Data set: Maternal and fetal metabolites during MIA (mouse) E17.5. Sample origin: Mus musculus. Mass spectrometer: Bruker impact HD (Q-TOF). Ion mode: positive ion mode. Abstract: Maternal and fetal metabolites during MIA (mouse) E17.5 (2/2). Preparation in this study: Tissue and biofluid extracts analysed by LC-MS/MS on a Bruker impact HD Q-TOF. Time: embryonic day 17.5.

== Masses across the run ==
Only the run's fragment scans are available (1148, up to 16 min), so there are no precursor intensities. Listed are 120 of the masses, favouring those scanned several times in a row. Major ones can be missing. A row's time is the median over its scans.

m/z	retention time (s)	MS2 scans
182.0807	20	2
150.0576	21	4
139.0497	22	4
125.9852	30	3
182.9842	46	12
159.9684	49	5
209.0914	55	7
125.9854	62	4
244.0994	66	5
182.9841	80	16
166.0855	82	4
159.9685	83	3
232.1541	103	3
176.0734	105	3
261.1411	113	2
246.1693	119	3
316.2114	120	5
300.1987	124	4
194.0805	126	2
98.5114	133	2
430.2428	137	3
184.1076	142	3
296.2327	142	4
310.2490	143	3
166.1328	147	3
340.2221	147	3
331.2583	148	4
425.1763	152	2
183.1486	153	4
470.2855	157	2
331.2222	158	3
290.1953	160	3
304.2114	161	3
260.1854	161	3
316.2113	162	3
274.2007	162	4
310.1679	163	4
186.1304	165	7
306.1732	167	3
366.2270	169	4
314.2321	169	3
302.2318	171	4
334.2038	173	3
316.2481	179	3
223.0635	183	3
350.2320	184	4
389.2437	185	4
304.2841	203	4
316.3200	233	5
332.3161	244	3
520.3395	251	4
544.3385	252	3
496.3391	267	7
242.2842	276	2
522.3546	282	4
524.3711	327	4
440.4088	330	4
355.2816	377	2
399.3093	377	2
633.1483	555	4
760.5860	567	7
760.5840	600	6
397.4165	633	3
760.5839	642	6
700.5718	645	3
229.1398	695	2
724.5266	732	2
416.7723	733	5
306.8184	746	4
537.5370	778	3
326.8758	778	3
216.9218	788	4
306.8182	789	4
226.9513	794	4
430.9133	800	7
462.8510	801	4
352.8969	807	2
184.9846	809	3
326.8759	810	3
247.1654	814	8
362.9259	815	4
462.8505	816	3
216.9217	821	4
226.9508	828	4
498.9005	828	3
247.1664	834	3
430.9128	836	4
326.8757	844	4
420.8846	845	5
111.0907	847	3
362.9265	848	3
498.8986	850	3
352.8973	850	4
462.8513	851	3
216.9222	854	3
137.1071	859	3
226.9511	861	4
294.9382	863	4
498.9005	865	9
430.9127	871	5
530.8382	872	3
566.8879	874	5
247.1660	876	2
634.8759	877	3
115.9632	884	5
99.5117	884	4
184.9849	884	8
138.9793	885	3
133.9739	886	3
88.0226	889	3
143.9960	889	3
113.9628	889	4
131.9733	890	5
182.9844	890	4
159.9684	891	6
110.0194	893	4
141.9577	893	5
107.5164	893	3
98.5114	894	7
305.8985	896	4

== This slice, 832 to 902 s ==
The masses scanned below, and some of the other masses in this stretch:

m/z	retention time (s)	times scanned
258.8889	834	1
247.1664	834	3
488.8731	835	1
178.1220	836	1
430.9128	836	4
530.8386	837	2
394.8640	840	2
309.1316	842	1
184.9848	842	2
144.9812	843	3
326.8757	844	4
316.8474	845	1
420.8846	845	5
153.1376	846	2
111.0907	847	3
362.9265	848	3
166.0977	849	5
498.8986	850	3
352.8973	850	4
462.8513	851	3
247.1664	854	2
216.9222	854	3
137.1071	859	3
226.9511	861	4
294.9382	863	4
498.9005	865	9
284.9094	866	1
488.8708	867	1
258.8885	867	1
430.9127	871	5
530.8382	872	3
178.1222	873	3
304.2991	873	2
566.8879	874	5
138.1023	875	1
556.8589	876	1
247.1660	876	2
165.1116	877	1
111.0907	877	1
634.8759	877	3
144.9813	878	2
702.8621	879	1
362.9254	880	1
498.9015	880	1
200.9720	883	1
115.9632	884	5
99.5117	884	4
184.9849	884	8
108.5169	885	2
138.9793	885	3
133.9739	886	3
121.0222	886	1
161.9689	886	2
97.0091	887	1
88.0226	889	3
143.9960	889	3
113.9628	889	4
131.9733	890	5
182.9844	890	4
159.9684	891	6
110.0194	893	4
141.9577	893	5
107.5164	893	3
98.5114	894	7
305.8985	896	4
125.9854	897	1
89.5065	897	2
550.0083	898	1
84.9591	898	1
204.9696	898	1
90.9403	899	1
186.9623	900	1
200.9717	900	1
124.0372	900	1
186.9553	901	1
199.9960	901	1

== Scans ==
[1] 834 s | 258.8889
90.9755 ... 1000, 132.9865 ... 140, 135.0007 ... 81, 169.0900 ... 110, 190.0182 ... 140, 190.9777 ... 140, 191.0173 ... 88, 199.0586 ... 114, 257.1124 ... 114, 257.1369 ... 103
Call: Reads as inorganic or metal-containing ion. A better scan would help confirm this. (p = 0.76)

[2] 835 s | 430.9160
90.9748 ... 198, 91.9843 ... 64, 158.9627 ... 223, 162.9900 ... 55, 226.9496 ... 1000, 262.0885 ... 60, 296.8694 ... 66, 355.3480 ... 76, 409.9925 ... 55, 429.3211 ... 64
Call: Reads as salt cluster ion. A better scan would help confirm this. (p = 0.54)

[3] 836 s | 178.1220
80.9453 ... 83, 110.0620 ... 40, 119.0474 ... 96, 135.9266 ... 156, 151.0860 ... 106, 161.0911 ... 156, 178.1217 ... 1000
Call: Precursor loses C3H9N to 119.0474. Ion formula probably C11H16NO+. A better scan would help confirm this.

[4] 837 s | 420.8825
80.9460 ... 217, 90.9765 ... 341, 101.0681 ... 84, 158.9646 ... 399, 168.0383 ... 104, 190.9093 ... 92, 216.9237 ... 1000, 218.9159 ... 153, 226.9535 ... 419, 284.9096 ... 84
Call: Reads as inorganic or metal-containing ion. A better scan would help confirm this. (p = 0.67)

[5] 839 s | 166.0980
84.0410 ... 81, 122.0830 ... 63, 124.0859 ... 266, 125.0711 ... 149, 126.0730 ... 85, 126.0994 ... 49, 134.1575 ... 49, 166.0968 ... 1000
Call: Assigned ions: 125.0711 C6H9N2O+, 124.0859 C6H10N3+. Ion formula C8H12N3O+; adduct and structure open. (p = 0.98) Class: Organonitrogen compounds.

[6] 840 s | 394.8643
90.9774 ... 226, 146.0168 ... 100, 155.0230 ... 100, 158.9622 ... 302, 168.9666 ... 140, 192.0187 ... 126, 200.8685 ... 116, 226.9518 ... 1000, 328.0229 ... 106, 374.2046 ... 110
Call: Reads as inorganic or metal-containing ion. A better scan would help confirm this. (p = 0.75)

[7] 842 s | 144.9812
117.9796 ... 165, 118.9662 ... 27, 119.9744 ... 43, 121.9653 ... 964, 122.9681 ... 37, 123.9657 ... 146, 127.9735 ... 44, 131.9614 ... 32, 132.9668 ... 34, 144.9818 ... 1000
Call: Reads as inorganic or metal-containing ion. (p = 0.80)

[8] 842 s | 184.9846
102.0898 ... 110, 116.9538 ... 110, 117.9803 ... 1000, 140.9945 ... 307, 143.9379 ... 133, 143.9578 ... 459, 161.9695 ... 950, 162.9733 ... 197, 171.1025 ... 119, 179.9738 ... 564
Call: Reads as inorganic or metal-containing ion. A better scan would help confirm this. (p = 0.70)

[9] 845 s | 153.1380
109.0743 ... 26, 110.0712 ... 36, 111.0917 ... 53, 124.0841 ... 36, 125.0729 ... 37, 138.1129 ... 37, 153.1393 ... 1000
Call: Precursor loses C3H6 to 111.0917. Ion formula probably C9H17N2+.

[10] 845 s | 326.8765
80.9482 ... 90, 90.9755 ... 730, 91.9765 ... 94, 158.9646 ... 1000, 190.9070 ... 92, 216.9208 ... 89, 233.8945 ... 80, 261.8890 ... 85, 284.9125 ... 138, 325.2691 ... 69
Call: Reads as inorganic or metal-containing ion. A better scan would help confirm this. (p = 0.77)

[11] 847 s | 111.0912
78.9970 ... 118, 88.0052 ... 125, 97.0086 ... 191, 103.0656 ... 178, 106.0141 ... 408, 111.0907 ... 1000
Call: Ion formula probably C6H11N2+.

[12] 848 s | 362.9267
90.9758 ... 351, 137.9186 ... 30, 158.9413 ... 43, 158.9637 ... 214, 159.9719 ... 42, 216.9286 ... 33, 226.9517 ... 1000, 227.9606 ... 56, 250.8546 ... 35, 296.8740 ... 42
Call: Reads as salt cluster ion. (p = 0.80)

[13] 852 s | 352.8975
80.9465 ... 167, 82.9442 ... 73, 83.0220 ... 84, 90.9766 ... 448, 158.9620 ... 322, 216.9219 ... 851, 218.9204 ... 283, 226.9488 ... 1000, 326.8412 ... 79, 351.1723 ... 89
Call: Reads as inorganic or metal-containing ion. (p = 0.80)

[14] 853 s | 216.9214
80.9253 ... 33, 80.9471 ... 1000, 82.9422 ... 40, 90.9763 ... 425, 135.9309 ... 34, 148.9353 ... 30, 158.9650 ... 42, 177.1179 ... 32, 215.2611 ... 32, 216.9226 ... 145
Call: Reads as salt cluster ion (C2H2O4ClNa4+). (p = 0.97)

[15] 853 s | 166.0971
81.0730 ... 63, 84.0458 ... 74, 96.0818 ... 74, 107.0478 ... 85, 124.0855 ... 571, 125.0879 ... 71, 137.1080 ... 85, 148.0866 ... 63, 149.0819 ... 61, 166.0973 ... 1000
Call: Precursor loses H2O to 148.0866, C2H2O to 124.0855. Ion formula probably C8H12N3O+. A better scan would help confirm this.

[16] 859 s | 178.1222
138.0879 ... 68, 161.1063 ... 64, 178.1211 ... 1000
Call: Ion formula probably C11H16NO+. A better scan would help confirm this.

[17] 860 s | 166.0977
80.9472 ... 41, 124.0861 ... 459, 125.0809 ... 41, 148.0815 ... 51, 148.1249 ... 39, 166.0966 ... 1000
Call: C8H12N3O+; most likely C8H11N3O as [M+H]+. No structure assigned. (p = 0.90).
Structure candidates for C8H11N3O [M+H]+, most likely first: CC(=O)Nc1cc(C)cc(N)n1 (in silico) (0.10) | CC(=O)Nc1ccc(C)c(N)n1 (in silico) (0.03) | CC(=O)Nc1nc(N)ccc1C (in silico) (0.03) | something else (0.84)

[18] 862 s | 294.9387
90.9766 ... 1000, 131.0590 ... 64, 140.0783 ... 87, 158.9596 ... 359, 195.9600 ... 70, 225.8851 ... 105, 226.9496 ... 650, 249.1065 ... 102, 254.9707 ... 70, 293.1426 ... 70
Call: Reads as salt cluster ion. (p = 0.80)

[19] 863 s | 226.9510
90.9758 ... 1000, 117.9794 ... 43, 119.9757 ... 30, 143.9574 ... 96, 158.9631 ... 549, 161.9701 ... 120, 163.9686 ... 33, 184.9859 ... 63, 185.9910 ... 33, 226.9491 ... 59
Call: Reads as salt cluster ion. (p = 0.80)

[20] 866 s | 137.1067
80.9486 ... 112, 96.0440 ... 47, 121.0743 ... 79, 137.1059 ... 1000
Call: Ion formula probably C8H13N2+. A better scan would help confirm this.

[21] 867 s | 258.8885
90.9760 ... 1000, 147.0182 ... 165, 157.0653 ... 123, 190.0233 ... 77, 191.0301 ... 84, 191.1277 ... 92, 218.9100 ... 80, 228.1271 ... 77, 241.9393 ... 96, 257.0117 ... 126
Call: Reads as inorganic or metal-containing ion. A better scan would help confirm this. (p = 0.58)

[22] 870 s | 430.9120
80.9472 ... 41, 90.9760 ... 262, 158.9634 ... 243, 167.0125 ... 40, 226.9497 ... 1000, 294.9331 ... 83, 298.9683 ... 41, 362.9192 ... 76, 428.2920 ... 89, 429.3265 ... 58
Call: Reads as salt cluster ion. (p = 0.80)

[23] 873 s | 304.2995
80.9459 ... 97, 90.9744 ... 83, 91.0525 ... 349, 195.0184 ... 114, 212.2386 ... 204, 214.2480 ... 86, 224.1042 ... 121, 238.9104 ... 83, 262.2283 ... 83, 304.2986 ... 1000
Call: Ion formula C21H38N+; adduct and structure open.

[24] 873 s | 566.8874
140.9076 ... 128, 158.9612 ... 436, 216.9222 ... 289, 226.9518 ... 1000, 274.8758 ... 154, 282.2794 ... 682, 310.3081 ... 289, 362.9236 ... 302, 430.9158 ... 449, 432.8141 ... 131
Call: Reads as salt cluster ion. A better scan would help confirm this. (p = 0.75)

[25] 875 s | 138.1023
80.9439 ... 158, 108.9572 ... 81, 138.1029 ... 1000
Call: Ion formula probably C7H12N3+. A better scan would help confirm this.

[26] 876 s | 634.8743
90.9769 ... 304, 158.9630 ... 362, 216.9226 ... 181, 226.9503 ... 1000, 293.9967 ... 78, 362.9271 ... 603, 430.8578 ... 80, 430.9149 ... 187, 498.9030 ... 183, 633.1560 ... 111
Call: Reads as salt cluster ion. (p = 0.80)

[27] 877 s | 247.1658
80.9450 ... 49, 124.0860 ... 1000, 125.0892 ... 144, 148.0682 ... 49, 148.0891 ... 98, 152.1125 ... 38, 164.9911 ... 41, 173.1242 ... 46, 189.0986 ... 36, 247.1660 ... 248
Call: Ion formula probably C12H19N6+. A better scan would help confirm this. (p = 0.72)

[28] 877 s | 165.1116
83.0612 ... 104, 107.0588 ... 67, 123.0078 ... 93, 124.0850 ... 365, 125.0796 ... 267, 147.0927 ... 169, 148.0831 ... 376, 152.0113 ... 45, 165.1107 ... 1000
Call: Ion formula probably C6H14N4Na+. This spectrum alone may not be enough to confirm it. (p = 0.53)

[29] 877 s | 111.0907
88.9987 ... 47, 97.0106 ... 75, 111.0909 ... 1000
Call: Ion formula probably C6H11N2+. A better scan would help confirm this.

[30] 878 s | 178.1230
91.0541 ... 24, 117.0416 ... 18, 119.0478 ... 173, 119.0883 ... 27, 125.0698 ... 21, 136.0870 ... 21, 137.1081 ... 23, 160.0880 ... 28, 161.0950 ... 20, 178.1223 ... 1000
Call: Assigned product ions: 161.0950 C11H13O+, 119.0478 C8H7O+, 91.0541 C7H7+. Ion formula C11H16NO+; adduct and structure open. (p = 0.99)

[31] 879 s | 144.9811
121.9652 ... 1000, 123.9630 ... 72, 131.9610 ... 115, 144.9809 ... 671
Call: Reads as inorganic or metal-containing ion. (p = 0.80)

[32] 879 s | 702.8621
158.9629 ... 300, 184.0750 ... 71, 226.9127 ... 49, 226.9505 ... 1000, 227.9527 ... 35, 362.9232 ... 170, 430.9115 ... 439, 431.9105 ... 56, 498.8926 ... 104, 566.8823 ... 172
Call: Reads as salt cluster ion. (p = 0.91)

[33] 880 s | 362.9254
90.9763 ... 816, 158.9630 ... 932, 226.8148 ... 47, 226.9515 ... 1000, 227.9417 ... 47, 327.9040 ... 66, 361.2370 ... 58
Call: Reads as salt cluster ion. (p = 0.80)

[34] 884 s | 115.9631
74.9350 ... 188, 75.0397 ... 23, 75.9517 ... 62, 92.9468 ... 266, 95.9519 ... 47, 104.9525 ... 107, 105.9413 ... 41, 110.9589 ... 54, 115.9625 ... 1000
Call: Reads as inorganic or metal-containing ion. A better scan would help confirm this. (p = 0.73)

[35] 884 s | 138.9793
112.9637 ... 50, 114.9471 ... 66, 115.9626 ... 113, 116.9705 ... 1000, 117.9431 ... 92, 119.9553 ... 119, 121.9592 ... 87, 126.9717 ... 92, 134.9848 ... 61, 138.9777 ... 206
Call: Reads as inorganic or metal-containing ion. (p = 0.80)

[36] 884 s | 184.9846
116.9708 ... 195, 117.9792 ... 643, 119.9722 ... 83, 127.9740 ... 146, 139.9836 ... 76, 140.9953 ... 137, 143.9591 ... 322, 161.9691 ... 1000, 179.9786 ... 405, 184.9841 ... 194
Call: Reads as inorganic or metal-containing ion. (p = 0.80)

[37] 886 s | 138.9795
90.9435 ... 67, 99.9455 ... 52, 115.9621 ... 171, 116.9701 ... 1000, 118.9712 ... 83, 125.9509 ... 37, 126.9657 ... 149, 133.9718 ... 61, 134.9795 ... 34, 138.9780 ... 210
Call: Reads as inorganic or metal-containing ion. (p = 0.80)

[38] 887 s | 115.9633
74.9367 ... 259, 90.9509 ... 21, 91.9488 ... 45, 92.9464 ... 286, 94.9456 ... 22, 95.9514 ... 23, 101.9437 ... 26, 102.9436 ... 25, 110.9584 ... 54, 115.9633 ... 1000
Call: Reads as inorganic or metal-containing ion. (p = 0.80)

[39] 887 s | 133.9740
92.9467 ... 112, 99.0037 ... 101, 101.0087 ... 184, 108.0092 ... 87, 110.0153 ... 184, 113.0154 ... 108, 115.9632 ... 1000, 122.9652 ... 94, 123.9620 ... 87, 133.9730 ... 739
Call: Reads as inorganic or metal-containing ion. A better scan would help confirm this. (p = 0.78)

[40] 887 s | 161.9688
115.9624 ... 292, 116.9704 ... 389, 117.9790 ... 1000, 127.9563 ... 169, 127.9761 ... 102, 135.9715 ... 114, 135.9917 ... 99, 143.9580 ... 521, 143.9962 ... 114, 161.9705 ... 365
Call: Reads as inorganic or metal-containing ion. A better scan would help confirm this. (p = 0.78)

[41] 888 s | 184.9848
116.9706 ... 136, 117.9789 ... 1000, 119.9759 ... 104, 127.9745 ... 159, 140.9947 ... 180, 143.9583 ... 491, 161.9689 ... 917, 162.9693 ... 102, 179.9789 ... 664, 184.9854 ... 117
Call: Reads as inorganic or metal-containing ion. (p = 0.80)

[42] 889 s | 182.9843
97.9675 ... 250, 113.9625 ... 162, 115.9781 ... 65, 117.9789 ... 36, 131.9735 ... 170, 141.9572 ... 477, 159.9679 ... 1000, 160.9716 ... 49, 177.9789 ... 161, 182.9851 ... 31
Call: Reads as inorganic or metal-containing ion. (p = 0.80)

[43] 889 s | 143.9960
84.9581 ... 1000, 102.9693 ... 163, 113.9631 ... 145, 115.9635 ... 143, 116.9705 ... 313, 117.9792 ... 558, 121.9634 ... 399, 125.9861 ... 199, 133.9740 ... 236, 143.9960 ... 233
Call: Reads as inorganic or metal-containing ion. (p = 0.80)

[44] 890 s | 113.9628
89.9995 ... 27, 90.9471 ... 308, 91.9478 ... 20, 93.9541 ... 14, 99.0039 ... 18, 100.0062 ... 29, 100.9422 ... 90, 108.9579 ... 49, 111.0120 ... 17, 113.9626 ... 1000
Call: Reads as inorganic or metal-containing ion. (p = 0.80)

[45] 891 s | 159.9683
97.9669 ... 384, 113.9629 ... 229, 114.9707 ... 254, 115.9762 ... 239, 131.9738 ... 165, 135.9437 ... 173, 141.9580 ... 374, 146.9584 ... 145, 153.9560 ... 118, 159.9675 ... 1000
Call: Reads as inorganic or metal-containing ion. A better scan would help confirm this. (p = 0.77)

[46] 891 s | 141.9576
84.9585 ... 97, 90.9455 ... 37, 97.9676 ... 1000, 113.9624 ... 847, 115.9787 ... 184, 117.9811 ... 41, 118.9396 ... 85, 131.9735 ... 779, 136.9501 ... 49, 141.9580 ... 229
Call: Reads as inorganic or metal-containing ion. (p = 0.80)

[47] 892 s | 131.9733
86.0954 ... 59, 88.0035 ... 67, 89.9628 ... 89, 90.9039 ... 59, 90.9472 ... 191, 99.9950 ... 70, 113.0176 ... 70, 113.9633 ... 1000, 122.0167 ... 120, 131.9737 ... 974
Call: Reads as inorganic or metal-containing ion. (p = 0.80)

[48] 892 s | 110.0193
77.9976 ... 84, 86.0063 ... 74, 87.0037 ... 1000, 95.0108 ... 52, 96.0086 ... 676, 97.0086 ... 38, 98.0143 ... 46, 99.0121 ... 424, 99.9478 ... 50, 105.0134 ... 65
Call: Reads as inorganic or metal-containing ion. (p = 0.81)

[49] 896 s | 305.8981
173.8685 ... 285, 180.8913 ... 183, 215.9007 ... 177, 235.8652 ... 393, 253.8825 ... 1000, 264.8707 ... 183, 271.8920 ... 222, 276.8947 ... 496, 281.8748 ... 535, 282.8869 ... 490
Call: Reads as inorganic or metal-containing ion. A better scan would help confirm this. (p = 0.78)

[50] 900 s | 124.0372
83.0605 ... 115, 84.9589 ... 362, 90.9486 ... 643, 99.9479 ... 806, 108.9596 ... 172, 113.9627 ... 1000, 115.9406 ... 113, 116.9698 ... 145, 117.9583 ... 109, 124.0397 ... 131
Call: Reads as inorganic or metal-containing ion. (p = 0.80)

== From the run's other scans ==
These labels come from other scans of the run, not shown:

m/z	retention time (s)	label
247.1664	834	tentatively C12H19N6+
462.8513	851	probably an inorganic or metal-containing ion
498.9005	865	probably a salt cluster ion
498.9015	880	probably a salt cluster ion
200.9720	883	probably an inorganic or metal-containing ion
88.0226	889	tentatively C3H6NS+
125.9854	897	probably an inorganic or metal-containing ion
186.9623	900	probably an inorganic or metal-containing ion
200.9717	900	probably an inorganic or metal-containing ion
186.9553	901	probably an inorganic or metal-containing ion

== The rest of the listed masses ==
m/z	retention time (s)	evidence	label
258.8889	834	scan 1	probably an inorganic or metal-containing ion
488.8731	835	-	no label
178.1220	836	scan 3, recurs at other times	tentatively C11H16NO+ (perhaps background, or a peak's tail)
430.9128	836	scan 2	probably a salt cluster ion
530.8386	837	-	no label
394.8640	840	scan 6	probably an inorganic or metal-containing ion
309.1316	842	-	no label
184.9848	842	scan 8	probably an inorganic or metal-containing ion
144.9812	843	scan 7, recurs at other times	probably an inorganic or metal-containing ion (perhaps background, or a peak's tail)
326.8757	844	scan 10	probably an inorganic or metal-containing ion
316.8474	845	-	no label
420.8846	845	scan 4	probably an inorganic or metal-containing ion
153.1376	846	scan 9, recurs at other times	tentatively C9H17N2+ (perhaps background, or a peak's tail)
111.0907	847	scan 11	tentatively C6H11N2+
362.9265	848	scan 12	probably a salt cluster ion
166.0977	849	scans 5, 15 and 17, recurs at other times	probably C8H11N3O [M+H]+ (perhaps background, or a peak's tail)
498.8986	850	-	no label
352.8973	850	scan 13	probably an inorganic or metal-containing ion
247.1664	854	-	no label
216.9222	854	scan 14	probably a salt cluster ion
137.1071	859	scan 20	tentatively C8H13N2+
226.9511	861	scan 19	probably a salt cluster ion
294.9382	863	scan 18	probably a salt cluster ion
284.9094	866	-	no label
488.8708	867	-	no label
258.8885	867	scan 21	probably an inorganic or metal-containing ion
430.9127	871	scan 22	probably a salt cluster ion
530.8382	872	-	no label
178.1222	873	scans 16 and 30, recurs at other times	tentatively C11H16NO+ (perhaps background, or a peak's tail)
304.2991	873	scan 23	probably C21H38N+
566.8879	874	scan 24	probably a salt cluster ion
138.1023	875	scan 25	tentatively C7H12N3+
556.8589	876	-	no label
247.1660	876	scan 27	tentatively C12H19N6+
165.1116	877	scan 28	tentatively C6H14N4Na+
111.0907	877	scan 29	tentatively C6H11N2+
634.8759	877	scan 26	probably a salt cluster ion
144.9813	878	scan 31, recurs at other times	probably an inorganic or metal-containing ion (perhaps background, or a peak's tail)
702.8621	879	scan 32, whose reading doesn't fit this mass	no label
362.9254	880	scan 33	probably a salt cluster ion
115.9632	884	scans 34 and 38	probably an inorganic or metal-containing ion
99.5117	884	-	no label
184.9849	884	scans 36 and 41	probably an inorganic or metal-containing ion
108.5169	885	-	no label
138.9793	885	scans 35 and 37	probably an inorganic or metal-containing ion
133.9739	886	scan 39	probably an inorganic or metal-containing ion
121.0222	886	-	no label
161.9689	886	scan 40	probably an inorganic or metal-containing ion
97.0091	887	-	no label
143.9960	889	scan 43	probably an inorganic or metal-containing ion
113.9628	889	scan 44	probably an inorganic or metal-containing ion
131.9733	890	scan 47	probably an inorganic or metal-containing ion
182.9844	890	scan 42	probably an inorganic or metal-containing ion
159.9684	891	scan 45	probably an inorganic or metal-containing ion
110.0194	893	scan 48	probably an inorganic or metal-containing ion
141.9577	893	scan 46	probably an inorganic or metal-containing ion
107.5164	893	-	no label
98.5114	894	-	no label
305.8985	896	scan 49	probably an inorganic or metal-containing ion
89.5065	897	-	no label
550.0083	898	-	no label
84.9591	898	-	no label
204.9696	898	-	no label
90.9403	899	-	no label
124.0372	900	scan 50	probably an inorganic or metal-containing ion
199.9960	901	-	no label